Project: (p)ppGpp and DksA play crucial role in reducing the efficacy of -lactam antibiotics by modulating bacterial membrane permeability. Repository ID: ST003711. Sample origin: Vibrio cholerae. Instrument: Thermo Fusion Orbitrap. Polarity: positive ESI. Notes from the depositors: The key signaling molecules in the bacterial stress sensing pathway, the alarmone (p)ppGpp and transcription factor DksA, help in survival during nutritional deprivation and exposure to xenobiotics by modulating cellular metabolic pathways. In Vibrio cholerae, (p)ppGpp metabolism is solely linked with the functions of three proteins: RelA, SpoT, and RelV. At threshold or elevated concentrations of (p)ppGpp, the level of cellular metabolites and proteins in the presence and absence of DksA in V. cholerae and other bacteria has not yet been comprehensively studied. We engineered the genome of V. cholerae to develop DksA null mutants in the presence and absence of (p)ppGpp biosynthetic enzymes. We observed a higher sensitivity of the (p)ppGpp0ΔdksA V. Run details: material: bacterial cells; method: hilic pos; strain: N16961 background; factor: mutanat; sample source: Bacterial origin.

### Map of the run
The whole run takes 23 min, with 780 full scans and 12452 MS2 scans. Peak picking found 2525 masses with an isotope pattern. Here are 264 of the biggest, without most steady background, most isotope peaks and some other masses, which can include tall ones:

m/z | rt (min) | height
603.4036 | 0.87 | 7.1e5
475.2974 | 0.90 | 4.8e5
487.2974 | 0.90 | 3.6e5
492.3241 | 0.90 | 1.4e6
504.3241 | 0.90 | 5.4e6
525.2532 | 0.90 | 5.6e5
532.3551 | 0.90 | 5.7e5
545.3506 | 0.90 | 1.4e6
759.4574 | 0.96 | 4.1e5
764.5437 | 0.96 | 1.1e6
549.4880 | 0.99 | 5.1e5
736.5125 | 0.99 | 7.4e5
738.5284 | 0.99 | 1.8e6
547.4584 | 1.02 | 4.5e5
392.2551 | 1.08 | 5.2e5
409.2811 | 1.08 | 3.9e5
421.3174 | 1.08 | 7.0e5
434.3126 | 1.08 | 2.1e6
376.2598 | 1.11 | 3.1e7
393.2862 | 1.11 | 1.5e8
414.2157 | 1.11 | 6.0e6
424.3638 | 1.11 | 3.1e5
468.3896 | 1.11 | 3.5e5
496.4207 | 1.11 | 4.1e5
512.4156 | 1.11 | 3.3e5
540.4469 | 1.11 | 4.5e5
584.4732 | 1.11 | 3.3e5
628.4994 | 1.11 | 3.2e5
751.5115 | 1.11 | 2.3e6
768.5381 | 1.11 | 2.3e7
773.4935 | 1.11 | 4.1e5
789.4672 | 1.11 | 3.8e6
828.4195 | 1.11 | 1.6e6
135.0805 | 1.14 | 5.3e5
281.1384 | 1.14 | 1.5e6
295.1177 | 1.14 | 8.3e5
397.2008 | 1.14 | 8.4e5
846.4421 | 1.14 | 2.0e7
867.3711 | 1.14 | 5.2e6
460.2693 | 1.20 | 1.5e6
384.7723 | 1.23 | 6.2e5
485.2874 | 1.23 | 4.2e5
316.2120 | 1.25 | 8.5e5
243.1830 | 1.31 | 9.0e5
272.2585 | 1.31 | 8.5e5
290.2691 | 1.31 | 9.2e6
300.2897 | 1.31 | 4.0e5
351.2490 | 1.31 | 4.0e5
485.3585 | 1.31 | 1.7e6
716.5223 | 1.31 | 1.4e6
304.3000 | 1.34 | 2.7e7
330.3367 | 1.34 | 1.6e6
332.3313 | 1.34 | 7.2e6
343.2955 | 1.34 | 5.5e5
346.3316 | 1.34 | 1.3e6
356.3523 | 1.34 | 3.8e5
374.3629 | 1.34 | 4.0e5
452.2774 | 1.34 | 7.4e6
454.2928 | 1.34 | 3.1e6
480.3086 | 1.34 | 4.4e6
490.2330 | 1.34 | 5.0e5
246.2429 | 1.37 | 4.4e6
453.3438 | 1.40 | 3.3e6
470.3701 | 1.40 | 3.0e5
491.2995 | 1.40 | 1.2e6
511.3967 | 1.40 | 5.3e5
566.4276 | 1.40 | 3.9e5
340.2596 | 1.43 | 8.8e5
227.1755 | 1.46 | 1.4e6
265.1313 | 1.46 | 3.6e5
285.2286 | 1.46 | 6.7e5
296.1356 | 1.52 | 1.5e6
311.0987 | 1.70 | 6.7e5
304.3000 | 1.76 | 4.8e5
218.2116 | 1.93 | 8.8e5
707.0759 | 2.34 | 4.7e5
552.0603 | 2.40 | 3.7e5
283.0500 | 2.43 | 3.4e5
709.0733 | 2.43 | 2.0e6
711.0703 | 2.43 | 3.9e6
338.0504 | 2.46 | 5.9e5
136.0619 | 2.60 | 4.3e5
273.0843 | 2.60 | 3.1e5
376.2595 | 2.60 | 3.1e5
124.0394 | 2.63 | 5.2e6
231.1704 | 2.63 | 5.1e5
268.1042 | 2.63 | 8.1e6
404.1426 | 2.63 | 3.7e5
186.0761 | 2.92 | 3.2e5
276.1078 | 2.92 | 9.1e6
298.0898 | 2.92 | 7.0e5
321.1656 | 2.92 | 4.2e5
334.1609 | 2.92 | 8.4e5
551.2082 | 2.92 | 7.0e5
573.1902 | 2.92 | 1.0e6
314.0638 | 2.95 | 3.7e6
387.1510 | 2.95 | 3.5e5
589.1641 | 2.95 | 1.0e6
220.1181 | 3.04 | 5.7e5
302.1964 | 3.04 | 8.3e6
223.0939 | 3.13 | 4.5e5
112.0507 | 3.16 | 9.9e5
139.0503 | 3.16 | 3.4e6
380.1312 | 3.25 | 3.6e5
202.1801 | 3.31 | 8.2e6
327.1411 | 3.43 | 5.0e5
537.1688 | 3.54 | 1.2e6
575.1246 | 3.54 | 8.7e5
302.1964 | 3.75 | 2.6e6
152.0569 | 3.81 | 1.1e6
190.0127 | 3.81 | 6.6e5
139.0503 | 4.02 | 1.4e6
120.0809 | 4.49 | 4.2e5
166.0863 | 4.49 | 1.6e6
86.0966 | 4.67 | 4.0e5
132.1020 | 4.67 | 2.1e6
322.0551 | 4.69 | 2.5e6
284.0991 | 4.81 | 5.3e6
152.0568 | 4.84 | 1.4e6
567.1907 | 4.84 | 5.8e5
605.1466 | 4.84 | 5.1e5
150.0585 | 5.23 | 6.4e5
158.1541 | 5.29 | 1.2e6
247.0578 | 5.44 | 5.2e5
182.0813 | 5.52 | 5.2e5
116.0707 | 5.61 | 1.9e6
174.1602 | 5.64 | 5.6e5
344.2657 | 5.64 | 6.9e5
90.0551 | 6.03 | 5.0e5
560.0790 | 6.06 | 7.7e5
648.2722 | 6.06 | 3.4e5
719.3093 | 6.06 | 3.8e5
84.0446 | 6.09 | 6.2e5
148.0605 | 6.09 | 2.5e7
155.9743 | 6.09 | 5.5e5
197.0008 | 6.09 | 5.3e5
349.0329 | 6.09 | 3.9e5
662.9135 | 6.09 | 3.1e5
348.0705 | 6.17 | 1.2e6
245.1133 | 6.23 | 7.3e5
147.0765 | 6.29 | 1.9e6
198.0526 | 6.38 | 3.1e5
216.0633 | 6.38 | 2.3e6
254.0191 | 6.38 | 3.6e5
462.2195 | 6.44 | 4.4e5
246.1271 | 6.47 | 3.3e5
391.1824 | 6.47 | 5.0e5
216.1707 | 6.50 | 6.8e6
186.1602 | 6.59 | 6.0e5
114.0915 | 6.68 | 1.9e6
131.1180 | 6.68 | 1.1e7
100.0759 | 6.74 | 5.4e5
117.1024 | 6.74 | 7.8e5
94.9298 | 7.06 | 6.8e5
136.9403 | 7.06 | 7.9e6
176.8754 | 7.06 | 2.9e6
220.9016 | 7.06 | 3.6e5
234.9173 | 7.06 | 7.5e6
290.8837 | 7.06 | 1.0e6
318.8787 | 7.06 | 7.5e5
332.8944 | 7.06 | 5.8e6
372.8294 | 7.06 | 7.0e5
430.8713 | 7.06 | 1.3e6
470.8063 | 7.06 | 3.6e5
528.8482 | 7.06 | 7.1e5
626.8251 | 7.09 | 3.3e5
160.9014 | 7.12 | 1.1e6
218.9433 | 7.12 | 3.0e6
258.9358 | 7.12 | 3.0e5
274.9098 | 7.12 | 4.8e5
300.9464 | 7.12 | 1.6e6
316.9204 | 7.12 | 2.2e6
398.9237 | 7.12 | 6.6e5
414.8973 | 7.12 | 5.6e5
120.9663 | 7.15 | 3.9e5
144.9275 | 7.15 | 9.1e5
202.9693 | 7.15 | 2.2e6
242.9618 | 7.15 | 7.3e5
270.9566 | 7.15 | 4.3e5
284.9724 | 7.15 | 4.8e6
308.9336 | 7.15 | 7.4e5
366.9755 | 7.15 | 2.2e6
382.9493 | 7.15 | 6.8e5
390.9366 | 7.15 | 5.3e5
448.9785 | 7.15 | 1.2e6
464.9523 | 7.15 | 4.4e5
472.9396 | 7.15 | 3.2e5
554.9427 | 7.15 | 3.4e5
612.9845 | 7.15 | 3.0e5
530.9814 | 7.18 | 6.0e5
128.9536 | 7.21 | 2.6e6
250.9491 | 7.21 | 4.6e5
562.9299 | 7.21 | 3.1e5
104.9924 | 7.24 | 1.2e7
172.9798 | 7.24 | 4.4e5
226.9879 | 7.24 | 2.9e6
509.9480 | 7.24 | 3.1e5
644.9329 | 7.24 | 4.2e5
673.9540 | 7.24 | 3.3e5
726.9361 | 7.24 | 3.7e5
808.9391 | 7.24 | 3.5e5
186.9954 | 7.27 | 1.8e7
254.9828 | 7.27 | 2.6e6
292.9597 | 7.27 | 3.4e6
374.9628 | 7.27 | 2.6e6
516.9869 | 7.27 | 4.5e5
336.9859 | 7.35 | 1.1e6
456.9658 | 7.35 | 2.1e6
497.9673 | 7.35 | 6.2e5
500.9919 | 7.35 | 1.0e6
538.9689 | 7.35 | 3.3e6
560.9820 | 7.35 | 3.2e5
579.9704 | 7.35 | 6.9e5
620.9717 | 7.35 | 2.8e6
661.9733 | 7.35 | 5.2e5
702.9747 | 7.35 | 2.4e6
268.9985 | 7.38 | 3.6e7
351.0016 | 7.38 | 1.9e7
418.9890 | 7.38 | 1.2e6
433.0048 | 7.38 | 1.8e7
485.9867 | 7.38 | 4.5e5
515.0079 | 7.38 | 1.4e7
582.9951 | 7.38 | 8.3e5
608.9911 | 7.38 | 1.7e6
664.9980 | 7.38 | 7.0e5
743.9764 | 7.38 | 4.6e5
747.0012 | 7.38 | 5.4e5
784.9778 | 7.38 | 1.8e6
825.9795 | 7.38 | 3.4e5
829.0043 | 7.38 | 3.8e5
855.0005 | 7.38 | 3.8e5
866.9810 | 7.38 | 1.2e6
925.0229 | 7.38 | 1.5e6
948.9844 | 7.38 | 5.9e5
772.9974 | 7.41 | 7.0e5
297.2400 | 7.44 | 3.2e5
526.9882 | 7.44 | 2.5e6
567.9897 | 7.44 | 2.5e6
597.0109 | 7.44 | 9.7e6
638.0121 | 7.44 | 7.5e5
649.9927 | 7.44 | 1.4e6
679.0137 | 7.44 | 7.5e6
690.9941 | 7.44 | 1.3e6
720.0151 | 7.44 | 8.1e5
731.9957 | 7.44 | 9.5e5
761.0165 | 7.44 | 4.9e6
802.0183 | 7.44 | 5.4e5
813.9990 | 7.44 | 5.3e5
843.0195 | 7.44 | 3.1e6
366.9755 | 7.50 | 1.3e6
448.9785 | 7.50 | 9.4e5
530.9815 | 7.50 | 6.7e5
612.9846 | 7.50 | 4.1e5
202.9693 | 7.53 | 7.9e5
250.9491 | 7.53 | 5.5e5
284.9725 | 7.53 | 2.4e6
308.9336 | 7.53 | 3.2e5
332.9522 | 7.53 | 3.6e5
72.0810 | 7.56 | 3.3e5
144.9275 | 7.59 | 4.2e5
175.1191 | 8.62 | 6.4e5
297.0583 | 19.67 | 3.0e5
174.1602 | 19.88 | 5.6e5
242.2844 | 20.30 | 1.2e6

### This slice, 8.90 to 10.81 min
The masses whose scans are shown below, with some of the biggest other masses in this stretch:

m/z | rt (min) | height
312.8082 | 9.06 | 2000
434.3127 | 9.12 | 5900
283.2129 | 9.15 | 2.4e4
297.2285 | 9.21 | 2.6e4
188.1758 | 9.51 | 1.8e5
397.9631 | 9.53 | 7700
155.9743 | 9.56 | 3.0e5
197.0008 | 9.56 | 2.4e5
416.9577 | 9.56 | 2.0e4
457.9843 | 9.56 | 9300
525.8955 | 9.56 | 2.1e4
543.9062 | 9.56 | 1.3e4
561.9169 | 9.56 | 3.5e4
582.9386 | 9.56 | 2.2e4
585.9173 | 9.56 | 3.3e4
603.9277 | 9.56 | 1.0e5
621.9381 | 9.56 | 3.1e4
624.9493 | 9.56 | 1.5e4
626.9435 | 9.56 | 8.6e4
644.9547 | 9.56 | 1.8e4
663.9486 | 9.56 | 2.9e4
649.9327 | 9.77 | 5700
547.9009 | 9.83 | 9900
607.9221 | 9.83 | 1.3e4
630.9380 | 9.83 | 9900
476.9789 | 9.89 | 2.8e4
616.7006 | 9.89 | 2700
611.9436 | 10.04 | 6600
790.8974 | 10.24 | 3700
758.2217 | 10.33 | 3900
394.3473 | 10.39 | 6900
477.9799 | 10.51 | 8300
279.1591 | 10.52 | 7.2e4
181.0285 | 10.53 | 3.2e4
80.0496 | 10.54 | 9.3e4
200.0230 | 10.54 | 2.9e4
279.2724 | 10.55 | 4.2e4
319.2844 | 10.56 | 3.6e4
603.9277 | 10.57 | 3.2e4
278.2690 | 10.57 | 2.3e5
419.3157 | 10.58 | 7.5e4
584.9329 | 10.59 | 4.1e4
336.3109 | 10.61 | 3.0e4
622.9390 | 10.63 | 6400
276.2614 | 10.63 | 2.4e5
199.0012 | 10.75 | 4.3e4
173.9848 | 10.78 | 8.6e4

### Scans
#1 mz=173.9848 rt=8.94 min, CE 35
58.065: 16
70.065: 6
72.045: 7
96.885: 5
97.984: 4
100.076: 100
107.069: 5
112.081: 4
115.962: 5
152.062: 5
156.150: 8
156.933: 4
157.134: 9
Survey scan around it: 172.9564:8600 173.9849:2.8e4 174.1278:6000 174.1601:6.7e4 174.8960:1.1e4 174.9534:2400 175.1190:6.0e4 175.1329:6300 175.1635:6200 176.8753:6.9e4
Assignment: No confident formula. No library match. The spectrum may be mixed.

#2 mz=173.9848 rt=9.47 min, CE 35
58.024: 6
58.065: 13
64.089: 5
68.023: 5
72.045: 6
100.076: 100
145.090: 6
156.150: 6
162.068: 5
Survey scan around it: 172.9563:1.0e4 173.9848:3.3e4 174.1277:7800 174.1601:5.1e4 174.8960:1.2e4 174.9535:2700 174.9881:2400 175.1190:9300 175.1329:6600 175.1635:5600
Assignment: No confident formula. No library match. The spectrum may be mixed.

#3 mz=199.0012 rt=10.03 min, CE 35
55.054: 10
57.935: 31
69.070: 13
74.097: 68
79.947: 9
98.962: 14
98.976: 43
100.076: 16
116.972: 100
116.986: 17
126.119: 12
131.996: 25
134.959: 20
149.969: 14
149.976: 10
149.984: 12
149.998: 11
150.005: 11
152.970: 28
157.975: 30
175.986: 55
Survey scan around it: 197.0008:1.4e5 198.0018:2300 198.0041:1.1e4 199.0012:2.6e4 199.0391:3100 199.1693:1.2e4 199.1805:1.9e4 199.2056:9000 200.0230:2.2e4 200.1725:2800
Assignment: Reads as inorganic or metal-containing ion. (p = 0.80) The spectrum may be mixed.

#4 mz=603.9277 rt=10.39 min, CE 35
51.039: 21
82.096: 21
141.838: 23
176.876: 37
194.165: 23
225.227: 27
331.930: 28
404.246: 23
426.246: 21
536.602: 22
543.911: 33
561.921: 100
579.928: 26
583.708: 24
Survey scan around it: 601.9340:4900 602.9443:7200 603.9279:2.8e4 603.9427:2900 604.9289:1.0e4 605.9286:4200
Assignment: Reads as inorganic or metal-containing ion. (p = 0.65)

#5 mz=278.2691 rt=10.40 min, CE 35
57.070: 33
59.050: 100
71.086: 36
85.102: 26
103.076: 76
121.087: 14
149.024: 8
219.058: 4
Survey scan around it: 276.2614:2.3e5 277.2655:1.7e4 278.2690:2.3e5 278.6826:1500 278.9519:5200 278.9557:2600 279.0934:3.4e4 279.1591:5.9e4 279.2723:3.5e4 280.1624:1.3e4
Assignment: Tentatively 1-[2-(2-methoxyethoxy)ethoxy]decane, CCCCCCCCCCOCCOCCOC or a related isomer (C15H32O3, [M+NH4]+). (p = 0.52).
Fragment ions: 121.087 C5H13O3+ loss of C10H23N; 103.076 C5H11O2+; 85.102 C6H13+; 71.086 C5H11+; 59.050 C3H7O+; 57.070 C4H9+

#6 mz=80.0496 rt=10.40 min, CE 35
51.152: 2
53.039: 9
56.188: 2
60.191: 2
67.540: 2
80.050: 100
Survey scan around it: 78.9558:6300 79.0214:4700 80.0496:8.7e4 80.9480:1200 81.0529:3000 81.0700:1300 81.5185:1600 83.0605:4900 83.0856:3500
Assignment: Composition C5H6N+; not identified further. This scan alone may not settle the call. (p = 0.97).
Fragment ions: 80.050 C5H6N+ (precursor); 53.039 C4H5+ loss of HCN

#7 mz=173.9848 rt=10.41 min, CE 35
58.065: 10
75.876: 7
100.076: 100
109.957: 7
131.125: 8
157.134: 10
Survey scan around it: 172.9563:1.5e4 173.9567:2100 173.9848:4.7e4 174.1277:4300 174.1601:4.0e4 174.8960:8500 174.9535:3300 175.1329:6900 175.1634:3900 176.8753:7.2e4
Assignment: No confident formula. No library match. The spectrum may be mixed.

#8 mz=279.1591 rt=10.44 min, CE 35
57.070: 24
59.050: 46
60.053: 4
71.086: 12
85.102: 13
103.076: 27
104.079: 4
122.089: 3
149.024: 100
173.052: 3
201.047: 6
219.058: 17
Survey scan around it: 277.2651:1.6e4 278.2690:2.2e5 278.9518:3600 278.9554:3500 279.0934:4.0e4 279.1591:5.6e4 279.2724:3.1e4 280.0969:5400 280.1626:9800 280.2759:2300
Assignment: C16H23O4+; most likely C16H22O4 as [M+H]+. No structure assigned. (p = 0.81) The spectrum may be mixed.
Fragment ions: 149.024 C8H5O3+ loss of C8H18O; 103.076 C5H11O2+ loss of C11H12O2; 85.102 C6H13+ loss of C10H10O4; 71.086 C5H11+; 59.050 C3H7O+; 57.070 C4H9+
Candidates for C16H22O4 [M+H]+, with the chance of each: Octyl hydrogen phthalate, CCCCCCCCOC(=O)c1ccccc1C(=O)O (0.16); Dibutyl phthalate, CCCCOC(=O)c1ccccc1C(=O)OCCCC (0.04); Diisobutyl phthalate, CC(C)COC(=O)c1ccccc1C(=O)OCC(C)C (0.04); none of these (0.76)

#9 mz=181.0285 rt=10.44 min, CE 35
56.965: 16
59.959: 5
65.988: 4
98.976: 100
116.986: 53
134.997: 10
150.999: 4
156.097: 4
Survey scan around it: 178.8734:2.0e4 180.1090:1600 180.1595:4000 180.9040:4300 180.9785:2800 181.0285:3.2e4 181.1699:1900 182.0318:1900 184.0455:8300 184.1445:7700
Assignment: Reads as inorganic or metal-containing ion. (p = 0.80)

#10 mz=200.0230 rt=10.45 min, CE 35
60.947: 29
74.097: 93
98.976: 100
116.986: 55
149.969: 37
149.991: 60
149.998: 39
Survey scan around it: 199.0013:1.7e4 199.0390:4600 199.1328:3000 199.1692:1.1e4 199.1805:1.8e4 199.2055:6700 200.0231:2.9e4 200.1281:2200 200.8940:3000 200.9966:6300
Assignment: Reads as inorganic or metal-containing ion. This scan alone may not settle the call. (p = 0.78)

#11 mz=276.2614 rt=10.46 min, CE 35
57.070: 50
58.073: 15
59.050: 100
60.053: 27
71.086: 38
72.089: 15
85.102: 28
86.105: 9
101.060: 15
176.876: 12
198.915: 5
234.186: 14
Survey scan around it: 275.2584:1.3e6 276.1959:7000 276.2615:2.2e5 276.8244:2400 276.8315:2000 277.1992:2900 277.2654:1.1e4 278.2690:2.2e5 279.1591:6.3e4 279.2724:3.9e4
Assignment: C16H35O3+; most likely C16H34O3 as [M+H]+. No structure assigned. What was isolated is the M+1 isotope of that ion. (p = 0.91)

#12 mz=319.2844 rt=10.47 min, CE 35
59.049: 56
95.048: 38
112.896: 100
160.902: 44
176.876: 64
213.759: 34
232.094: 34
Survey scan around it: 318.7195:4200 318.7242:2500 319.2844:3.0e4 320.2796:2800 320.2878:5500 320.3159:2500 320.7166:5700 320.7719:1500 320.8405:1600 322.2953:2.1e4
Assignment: Ion formula probably C18H39O4+. This ion alone may not settle the call. Some main peaks are unassigned, so the spectrum may be mixed.

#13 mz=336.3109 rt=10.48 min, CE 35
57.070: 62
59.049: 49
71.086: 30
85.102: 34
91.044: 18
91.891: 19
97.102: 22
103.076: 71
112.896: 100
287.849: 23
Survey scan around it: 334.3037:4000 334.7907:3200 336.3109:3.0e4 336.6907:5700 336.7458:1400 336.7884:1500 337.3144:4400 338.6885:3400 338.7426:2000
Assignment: Ion formula probably C18H42NO4+. (p = 0.66).
Fragment ions: 103.076 C5H11O2+; 97.102 C7H13+; 85.102 C6H13+; 71.086 C5H11+; 59.049 C3H7O+; 57.070 C4H9+
Candidates for C18H38O4 [M+NH4]+, with the chance of each: 1-[2-[2-(2-methoxyethoxy)ethoxy]ethoxy]undecane, CCCCCCCCCCCOCCOCCOCCOC (0.53); none of these (0.47)

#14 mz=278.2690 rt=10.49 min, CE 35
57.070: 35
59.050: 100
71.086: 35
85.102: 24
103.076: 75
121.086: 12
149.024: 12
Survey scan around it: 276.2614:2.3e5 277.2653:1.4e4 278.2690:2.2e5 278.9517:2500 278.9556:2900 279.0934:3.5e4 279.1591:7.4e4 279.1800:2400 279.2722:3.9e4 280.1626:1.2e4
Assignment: Tentatively 1-[2-(2-methoxyethoxy)ethoxy]decane, CCCCCCCCCCOCCOCCOC or a related isomer (C15H32O3, [M+NH4]+). (p = 0.52).
Fragment ions: 121.086 C5H13O3+ loss of C10H23N; 103.076 C5H11O2+; 85.102 C6H13+; 71.086 C5H11+; 59.050 C3H7O+; 57.070 C4H9+

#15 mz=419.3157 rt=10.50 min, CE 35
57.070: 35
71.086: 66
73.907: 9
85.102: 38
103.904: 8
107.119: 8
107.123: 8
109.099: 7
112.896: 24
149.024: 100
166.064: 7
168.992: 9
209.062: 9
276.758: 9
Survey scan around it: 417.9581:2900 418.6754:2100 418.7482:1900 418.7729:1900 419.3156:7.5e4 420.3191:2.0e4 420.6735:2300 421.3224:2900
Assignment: Formula candidates: C26H43O4+, score 0.78. The first would be C26H42O4 as [M+H]+. Under C26H43O4+: fragment formulas: 149.024 C8H5O3+, 85.102 C6H13+, 71.086 C5H11+, 57.070 C4H9+. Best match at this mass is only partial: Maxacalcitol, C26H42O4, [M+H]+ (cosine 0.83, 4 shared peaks).

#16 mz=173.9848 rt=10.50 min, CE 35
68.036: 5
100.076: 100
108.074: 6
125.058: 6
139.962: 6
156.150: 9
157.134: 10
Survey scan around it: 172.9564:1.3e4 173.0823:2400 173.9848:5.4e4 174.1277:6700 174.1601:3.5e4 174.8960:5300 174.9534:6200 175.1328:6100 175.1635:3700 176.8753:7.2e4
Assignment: No confident formula. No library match.

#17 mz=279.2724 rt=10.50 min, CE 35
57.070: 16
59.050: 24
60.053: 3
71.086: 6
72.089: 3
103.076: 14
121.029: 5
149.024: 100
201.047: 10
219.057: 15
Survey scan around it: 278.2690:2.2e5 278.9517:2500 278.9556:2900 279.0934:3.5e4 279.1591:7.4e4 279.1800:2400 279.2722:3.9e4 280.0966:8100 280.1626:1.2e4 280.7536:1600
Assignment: Composition C15H36NO3+; not identified further. What was isolated is the M+1 isotope of that ion. The spectrum may be mixed.

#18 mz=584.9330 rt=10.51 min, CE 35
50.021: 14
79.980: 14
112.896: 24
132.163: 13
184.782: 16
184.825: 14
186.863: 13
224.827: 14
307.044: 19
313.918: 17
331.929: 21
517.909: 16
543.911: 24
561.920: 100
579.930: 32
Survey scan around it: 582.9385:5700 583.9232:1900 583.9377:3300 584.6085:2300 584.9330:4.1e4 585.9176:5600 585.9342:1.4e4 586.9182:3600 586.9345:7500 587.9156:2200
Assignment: Reads as inorganic or metal-containing ion. (p = 0.80)

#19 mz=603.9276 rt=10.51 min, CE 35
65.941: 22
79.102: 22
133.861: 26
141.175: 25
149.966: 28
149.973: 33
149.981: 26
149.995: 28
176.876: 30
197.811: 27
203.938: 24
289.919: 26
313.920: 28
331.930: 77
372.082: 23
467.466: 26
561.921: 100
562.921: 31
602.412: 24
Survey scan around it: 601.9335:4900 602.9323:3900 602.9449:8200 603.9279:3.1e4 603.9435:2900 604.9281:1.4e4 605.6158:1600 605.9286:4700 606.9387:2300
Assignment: Reads as inorganic or metal-containing ion. (p = 0.65)

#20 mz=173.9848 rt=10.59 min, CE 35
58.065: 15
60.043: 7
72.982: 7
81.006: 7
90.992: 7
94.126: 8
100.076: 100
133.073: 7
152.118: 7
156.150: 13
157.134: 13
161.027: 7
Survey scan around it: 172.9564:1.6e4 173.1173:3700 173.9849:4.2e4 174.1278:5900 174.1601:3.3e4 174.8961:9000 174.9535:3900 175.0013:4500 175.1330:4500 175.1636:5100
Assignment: No confident formula. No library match. The spectrum may be mixed.

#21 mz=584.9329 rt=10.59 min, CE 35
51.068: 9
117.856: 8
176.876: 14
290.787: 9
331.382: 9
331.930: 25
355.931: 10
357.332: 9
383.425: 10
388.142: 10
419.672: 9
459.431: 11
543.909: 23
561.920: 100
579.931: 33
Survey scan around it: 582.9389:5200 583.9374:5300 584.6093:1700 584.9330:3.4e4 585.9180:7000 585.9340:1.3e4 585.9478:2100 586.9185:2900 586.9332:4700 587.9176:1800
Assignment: Reads as inorganic or metal-containing ion. (p = 0.80)

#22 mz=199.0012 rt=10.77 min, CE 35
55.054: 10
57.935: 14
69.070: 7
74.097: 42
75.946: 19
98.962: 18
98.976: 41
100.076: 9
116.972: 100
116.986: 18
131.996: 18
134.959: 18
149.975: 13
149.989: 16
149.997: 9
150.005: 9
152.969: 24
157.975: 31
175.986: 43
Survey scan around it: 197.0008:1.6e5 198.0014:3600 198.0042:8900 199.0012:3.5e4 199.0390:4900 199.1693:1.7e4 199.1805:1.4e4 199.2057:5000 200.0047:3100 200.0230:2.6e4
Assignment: Reads as inorganic or metal-containing ion. (p = 0.80) The spectrum may be mixed.

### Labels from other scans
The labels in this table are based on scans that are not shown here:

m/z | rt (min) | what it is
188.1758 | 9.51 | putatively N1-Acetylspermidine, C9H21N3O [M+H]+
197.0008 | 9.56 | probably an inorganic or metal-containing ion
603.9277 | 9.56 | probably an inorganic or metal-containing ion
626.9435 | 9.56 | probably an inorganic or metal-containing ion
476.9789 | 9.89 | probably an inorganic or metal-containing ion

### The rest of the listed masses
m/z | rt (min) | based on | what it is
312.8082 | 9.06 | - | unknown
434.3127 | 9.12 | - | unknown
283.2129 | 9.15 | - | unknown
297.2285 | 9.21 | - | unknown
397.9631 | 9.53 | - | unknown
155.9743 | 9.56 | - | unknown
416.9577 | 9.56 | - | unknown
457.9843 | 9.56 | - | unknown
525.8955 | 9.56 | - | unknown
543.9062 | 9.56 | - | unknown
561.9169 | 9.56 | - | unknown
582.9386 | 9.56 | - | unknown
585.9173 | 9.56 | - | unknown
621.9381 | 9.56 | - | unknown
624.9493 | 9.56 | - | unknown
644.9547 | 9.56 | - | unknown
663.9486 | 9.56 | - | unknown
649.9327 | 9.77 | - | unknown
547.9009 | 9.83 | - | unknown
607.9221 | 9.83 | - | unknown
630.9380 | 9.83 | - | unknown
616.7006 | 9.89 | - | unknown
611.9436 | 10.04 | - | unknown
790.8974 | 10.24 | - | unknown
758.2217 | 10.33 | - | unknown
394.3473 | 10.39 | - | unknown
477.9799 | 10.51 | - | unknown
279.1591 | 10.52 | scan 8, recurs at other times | probably C16H22O4 [M+H]+ (the spectrum may be mixed) (perhaps background, or a peak's tail)
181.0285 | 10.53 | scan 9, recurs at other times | probably an inorganic or metal-containing ion (perhaps background, or a peak's tail)
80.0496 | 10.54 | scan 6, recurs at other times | probably C5H6N+ (perhaps background, or a peak's tail)
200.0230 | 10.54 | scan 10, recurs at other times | probably an inorganic or metal-containing ion (perhaps background, or a peak's tail)
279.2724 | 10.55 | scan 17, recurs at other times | perhaps an isotope peak of C15H36NO3+ (perhaps background, or a peak's tail)
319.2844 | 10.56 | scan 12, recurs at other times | tentatively C18H39O4+ (the spectrum may be mixed) (perhaps background, or a peak's tail)
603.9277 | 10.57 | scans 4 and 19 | probably an inorganic or metal-containing ion
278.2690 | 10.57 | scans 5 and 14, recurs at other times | tentatively 1-[2-(2-methoxyethoxy)ethoxy]decane or an isomer, C15H32O3 [M+NH4]+, usually a lab contaminant (perhaps background, or a peak's tail)
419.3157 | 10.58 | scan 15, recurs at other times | unknown (perhaps background, or a peak's tail)
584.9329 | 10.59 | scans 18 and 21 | probably an inorganic or metal-containing ion
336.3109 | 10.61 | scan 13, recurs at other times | tentatively C18H42NO4+ (perhaps background, or a peak's tail)
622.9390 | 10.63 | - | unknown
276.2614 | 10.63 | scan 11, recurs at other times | perhaps an isotope peak of C16H35O3+ (perhaps background, or a peak's tail)
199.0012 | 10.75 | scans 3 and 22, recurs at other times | probably an inorganic or metal-containing ion (perhaps background, or a peak's tail)
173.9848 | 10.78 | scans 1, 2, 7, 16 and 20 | unknown